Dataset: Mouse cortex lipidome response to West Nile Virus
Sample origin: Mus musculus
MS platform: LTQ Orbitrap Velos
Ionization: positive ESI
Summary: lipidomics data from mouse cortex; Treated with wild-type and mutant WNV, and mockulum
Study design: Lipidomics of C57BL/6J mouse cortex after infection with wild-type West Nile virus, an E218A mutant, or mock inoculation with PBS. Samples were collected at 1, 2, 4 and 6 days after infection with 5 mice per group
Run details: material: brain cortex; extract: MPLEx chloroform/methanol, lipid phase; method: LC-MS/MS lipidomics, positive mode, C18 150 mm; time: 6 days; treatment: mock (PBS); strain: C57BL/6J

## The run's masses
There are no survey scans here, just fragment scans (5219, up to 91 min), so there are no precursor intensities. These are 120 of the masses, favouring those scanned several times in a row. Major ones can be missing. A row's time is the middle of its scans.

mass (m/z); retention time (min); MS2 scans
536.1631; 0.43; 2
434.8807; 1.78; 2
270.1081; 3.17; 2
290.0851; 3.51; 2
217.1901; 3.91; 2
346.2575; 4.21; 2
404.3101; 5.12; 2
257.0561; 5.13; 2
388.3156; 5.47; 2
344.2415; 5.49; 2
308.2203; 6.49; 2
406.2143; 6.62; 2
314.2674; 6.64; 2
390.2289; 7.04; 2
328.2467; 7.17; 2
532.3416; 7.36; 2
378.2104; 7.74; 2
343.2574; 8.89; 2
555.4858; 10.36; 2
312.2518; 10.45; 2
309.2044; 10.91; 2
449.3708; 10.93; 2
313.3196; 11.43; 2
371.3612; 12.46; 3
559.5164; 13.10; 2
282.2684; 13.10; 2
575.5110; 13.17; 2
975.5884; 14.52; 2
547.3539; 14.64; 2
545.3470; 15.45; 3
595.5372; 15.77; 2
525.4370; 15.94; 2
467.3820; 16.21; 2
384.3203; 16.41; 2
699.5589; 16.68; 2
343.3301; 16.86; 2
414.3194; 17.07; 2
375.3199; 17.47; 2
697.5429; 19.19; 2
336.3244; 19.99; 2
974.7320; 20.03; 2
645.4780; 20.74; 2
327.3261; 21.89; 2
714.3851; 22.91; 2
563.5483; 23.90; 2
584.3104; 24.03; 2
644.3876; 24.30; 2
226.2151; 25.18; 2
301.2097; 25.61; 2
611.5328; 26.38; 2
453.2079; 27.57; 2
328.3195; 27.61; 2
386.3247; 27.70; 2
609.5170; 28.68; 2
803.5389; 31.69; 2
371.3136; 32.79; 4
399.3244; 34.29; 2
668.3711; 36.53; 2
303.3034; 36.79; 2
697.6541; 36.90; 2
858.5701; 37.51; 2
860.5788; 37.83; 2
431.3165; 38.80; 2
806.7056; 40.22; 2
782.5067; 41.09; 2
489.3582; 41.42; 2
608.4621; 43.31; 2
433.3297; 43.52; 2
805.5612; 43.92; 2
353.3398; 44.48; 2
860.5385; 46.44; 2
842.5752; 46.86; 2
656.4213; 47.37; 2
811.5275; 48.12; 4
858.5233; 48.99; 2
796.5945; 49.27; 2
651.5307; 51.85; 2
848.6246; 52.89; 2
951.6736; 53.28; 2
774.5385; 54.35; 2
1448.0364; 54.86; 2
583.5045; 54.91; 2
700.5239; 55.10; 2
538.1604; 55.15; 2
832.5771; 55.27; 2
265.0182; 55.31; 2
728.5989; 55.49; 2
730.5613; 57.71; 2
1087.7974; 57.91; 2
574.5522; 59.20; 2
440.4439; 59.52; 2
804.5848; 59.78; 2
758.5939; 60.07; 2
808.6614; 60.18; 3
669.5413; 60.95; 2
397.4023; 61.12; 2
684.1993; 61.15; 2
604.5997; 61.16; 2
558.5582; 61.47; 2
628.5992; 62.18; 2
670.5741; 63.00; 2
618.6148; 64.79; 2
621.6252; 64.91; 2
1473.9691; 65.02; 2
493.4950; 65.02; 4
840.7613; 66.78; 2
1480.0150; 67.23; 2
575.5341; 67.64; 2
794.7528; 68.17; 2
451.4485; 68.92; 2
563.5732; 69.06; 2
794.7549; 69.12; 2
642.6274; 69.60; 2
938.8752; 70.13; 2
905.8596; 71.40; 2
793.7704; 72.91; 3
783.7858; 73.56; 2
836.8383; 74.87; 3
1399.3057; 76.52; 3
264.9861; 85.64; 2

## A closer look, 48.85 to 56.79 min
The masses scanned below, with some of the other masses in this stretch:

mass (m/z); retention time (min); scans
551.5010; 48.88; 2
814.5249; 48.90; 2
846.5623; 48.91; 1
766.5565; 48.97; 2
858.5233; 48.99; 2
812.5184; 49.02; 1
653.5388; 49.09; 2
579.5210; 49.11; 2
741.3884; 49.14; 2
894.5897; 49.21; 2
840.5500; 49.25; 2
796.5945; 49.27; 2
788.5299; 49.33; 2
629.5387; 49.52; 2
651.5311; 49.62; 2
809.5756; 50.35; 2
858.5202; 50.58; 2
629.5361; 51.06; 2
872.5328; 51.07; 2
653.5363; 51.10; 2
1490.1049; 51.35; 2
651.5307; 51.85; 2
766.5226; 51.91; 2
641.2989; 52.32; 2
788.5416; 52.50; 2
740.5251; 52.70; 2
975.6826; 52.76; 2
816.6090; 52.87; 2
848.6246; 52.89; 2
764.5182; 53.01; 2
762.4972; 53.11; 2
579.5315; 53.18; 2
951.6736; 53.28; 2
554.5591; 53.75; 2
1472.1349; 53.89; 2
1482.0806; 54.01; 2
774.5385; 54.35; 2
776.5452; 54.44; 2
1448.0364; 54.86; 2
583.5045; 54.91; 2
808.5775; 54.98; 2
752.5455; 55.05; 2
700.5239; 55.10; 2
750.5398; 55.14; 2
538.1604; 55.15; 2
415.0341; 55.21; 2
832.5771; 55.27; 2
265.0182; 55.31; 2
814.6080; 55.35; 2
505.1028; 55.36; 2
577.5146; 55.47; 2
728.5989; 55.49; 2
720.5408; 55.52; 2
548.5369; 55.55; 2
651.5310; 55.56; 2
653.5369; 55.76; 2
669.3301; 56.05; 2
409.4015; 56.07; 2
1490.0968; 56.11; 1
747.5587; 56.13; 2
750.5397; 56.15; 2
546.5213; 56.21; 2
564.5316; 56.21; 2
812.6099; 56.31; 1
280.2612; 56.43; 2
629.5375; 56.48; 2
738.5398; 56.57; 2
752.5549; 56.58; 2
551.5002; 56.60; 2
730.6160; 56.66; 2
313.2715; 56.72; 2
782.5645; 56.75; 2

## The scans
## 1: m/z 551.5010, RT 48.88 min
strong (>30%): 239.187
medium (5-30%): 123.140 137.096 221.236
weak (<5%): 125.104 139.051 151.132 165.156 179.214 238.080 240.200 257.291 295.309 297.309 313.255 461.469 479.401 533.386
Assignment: The ion is C35H67O4+. This scan alone may not settle the call.

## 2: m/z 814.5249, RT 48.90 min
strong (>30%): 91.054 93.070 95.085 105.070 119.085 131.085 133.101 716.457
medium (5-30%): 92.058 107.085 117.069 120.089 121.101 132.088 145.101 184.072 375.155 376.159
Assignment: Ion formula probably C47H75NO8P+. What was isolated is the M+2 isotope of that ion.

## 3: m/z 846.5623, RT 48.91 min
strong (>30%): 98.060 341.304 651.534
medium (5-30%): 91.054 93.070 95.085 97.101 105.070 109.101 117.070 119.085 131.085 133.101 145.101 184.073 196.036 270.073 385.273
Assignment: Fragments with one fitting formula: 145.101 C11H13+, 133.101 C10H13+, 131.085 C10H11+, 119.085 C9H11+, 117.070 C9H9+, 109.101 C8H13+, 105.070 C8H9+, 98.060 C5H8NO+, 97.101 C7H13+, 95.085 C7H11+, 93.070 C7H9+, 91.054 C7H7+.

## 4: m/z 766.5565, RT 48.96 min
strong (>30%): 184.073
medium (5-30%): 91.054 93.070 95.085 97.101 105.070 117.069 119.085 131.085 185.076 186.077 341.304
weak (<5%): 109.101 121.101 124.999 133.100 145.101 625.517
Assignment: Likely the lipid PC 32:0;O2 (C40H80NO10P, [M+H]+).
Peaks:
- 91.054: C7H7+
- 93.070: C7H9+
- 95.085: C7H11+
- 97.101: C7H13+
- 105.070: C8H9+
- 117.069: C9H9+
- 119.085: C9H11+
- 121.101: C9H13+
- 124.999: C2H6O4P+
- 131.085: C10H11+
- 133.100: C10H13+
- 145.101: C11H13+
- 184.073: C5H15NO4P+
- 341.304: C21H41O3+

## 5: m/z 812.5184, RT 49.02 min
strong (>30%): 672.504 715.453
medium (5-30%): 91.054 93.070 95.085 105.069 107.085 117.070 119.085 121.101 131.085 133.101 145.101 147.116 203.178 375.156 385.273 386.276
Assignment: The ion is C47H75NO8P+.
Peaks:
- 91.054: C7H7+
- 93.070: C7H9+
- 95.085: C7H11+
- 105.069: C8H9+
- 107.085: C8H11+
- 117.070: C9H9+
- 119.085: C9H11+
- 121.101: C9H13+
- 131.085: C10H11+
- 133.101: C10H13+
- 145.101: C11H13+
- 147.116: C11H15+
- 203.178: C15H23+
- 375.156: C17H28O7P+
- 385.273: C25H37O3+

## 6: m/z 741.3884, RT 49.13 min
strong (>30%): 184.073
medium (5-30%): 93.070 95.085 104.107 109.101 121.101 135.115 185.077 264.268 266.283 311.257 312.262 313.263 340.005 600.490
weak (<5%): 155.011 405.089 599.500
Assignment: Fragments with one fitting formula: 121.101 C9H13+, 109.101 C8H13+, 104.107 C5H14NO+, 95.085 C7H11+, 93.070 C7H9+.

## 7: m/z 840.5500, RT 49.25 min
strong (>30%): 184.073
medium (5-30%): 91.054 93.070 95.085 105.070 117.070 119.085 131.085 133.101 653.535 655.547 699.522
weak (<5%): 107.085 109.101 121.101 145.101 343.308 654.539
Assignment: The ion is C49H79NO8P+.
Peaks:
- 91.054: C7H7+
- 93.070: C7H9+
- 95.085: C7H11+
- 105.070: C8H9+
- 107.085: C8H11+
- 109.101: C8H13+
- 117.070: C9H9+
- 119.085: C9H11+
- 121.101: C9H13+
- 131.085: C10H11+
- 133.101: C10H13+
- 145.101: C11H13+
- 184.073: C5H15NO4P+

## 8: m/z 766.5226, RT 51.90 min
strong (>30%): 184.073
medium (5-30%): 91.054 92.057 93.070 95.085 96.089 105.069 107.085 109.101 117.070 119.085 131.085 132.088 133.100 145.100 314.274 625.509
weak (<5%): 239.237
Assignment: Fragments with one fitting formula: 145.100 C11H13+, 133.100 C10H13+, 131.085 C10H11+, 119.085 C9H11+, 117.070 C9H9+, 109.101 C8H13+, 107.085 C8H11+, 105.069 C8H9+, 95.085 C7H11+, 93.070 C7H9+, 91.054 C7H7+. Possible markers: 91.054 (benzyl or tropylium).

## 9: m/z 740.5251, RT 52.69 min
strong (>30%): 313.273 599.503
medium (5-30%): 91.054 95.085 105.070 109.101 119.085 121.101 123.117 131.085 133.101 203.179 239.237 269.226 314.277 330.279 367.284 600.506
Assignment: Fragments with one fitting formula: 133.101 C10H13+, 131.085 C10H11+, 123.117 C9H15+, 121.101 C9H13+, 119.085 C9H11+, 109.101 C8H13+, 105.070 C8H9+, 95.085 C7H11+, 91.054 C7H7+.

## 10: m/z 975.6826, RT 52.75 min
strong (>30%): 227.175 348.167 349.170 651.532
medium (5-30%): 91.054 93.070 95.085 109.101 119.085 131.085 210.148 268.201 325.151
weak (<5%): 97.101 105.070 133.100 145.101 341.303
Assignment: Fragments with one fitting formula: 131.085 C10H11+, 119.085 C9H11+, 109.101 C8H13+, 95.085 C7H11+, 93.070 C7H9+, 91.054 C7H7+.

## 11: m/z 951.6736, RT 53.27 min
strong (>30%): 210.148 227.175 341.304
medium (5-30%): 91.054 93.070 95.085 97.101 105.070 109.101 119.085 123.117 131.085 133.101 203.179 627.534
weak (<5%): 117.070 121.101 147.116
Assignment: Fragments with one fitting formula: 133.101 C10H13+, 131.085 C10H11+, 123.117 C9H15+, 119.085 C9H11+, 109.101 C8H13+, 105.070 C8H9+, 97.101 C7H13+, 95.085 C7H11+, 93.070 C7H9+, 91.054 C7H7+.

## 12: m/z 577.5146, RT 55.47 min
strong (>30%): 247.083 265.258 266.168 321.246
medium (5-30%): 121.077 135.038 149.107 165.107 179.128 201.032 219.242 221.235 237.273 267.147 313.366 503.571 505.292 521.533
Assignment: Ion formula probably C37H69O4+. This scan alone may not settle the call.

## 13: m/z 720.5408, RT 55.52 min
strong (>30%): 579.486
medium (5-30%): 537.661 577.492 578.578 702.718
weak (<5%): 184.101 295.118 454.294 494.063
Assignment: Ion formula probably C39H77NO8P+. What was isolated is the M+2 isotope of that ion.

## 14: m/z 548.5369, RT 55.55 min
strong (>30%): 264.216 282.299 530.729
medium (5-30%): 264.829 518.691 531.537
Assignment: The ion is C36H70NO2+. This scan alone may not settle the call. Much of the strong signal is not assigned to this ion.

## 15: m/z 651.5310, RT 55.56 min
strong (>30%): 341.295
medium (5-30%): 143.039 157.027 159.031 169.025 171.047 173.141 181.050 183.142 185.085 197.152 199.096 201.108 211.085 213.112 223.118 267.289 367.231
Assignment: The ion is C43H71O4+. This scan alone may not settle the call. Much of the strong signal is not assigned to this ion.

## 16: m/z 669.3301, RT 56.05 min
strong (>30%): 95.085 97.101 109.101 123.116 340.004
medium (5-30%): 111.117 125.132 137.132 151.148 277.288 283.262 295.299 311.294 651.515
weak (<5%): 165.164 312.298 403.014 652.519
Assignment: Fragments with one fitting formula: 151.148 C11H19+, 137.132 C10H17+, 125.132 C9H17+, 123.116 C9H15+, 111.117 C8H15+, 109.101 C8H13+, 97.101 C7H13+, 95.085 C7H11+.

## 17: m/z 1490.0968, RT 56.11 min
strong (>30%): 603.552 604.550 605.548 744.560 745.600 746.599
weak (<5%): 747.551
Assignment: Ion formula probably C83H159O17P2+. Much of the strong signal is not assigned to this ion.

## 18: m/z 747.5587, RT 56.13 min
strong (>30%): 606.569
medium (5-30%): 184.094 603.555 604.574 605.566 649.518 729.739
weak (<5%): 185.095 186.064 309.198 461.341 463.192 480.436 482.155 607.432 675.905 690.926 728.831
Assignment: Tentatively the lipid PC 32:2 (C40H76NO8P, [M+NH4]+). This scan alone may not settle the call.
Peaks:
- 649.518: C39H72NO4P+•

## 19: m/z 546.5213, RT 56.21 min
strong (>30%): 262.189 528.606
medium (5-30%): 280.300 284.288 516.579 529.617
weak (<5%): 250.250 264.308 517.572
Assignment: Ion formula probably C36H68NO2+. This scan alone may not settle the call. Much of the strong signal is not assigned to this ion.

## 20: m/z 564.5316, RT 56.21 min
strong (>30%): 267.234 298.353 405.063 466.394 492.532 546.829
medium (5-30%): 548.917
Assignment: Ion formula probably C36H70NO3+. This scan alone may not settle the call.

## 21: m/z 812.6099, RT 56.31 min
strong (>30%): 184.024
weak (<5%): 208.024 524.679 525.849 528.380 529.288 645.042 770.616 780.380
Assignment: Tentatively the lipid PC 36:0 (C44H88NO8P, [M+Na]+).
Peaks:
- 184.024: C7H6NO5+

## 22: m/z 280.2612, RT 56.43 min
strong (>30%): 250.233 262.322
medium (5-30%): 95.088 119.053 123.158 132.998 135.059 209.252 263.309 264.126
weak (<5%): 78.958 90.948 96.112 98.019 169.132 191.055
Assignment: The ion is C18H34NO+. This scan alone may not settle the call. Much of the strong signal is not assigned to this ion.

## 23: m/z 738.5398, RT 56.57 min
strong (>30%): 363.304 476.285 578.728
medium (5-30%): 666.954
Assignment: The ion is C42H77NO7P+. This scan alone may not settle the call.

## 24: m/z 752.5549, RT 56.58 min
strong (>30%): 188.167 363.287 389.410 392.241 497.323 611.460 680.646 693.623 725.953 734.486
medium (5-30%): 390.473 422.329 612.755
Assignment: Ion formula probably C43H79NO7P+.

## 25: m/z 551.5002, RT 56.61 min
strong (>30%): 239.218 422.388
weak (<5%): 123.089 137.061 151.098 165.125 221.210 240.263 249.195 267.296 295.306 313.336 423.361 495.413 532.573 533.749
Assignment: Ion formula probably C35H67O4+. This scan alone may not settle the call.

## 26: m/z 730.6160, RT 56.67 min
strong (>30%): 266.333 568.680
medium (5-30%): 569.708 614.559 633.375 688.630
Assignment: The ion is C42H84NO8+. This scan alone may not settle the call. Much of the strong signal is not assigned to this ion.

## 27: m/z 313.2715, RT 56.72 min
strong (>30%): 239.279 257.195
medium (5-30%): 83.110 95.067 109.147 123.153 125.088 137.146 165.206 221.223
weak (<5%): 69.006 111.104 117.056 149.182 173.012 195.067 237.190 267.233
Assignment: The ion is C19H37O3+. This scan alone may not settle the call. Much of the strong signal is not assigned to this ion.

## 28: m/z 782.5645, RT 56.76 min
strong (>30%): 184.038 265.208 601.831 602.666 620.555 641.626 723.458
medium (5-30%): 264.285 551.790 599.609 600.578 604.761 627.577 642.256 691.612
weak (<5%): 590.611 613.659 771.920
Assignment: Ion formula probably C44H81NO8P+. Much of the strong signal is not assigned to this ion.

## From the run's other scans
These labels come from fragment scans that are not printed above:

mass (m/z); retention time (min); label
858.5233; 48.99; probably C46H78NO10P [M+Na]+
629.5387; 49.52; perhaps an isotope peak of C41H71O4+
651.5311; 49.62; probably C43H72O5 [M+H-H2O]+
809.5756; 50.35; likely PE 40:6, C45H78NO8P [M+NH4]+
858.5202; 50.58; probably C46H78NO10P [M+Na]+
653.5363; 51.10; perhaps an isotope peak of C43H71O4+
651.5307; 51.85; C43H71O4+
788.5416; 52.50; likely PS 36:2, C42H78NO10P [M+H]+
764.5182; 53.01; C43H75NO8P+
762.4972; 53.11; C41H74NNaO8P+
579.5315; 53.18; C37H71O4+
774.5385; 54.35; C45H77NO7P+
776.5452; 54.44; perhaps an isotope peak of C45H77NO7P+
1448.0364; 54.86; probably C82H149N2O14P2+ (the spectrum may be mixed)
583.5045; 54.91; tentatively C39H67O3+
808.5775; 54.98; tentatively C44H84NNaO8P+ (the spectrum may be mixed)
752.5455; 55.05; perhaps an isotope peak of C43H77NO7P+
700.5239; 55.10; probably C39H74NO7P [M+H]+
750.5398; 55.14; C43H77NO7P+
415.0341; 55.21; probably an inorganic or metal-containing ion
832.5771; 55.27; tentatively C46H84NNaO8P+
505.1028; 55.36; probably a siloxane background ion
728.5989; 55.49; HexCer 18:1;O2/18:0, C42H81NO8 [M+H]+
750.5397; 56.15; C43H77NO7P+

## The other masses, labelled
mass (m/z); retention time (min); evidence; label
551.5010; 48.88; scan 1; probably C35H67O4+
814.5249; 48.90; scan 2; perhaps an isotope peak of C47H75NO8P+
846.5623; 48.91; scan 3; unknown
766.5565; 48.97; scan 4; likely PC 32:0;O2, C40H80NO10P [M+H]+
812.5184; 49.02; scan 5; C47H75NO8P+
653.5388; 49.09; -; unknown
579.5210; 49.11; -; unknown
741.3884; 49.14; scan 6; unknown
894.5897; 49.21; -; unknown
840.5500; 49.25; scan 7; C49H79NO8P+
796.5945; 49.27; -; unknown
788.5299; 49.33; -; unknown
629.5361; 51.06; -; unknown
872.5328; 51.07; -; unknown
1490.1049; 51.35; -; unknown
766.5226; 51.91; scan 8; unknown
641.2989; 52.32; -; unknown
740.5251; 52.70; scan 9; unknown
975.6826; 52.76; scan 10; unknown
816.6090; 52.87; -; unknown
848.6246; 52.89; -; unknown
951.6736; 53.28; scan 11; unknown
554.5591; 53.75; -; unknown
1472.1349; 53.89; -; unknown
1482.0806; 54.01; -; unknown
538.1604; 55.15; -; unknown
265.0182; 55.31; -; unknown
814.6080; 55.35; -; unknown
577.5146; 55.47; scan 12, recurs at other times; tentatively C37H69O4+ (perhaps background, or a peak's tail)
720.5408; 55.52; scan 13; perhaps an isotope peak of C39H77NO8P+
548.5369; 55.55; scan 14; probably C36H70NO2+ (the spectrum may be mixed)
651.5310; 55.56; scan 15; probably C43H71O4+ (the spectrum may be mixed)
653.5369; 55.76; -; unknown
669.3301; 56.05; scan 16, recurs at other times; unknown (perhaps background, or a peak's tail)
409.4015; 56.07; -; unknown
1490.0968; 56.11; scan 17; tentatively C83H159O17P2+ (the spectrum may be mixed)
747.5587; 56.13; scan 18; tentatively PC 32:2, C40H76NO8P [M+NH4]+
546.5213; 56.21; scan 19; tentatively C36H68NO2+ (the spectrum may be mixed)
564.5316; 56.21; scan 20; tentatively C36H70NO3+
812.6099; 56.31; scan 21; tentatively PC 36:0, C44H88NO8P [M+Na]+
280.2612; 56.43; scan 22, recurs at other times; probably C18H34NO+ (the spectrum may be mixed) (perhaps background, or a peak's tail)
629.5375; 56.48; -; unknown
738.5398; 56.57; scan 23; probably C42H77NO7P+
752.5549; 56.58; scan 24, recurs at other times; tentatively C43H79NO7P+ (perhaps background, or a peak's tail)
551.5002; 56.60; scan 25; tentatively C35H67O4+
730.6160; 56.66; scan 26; probably C42H84NO8+ (the spectrum may be mixed)
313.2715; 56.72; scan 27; probably C19H37O3+ (the spectrum may be mixed)
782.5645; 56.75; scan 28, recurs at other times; tentatively C44H81NO8P+ (the spectrum may be mixed) (perhaps background, or a peak's tail)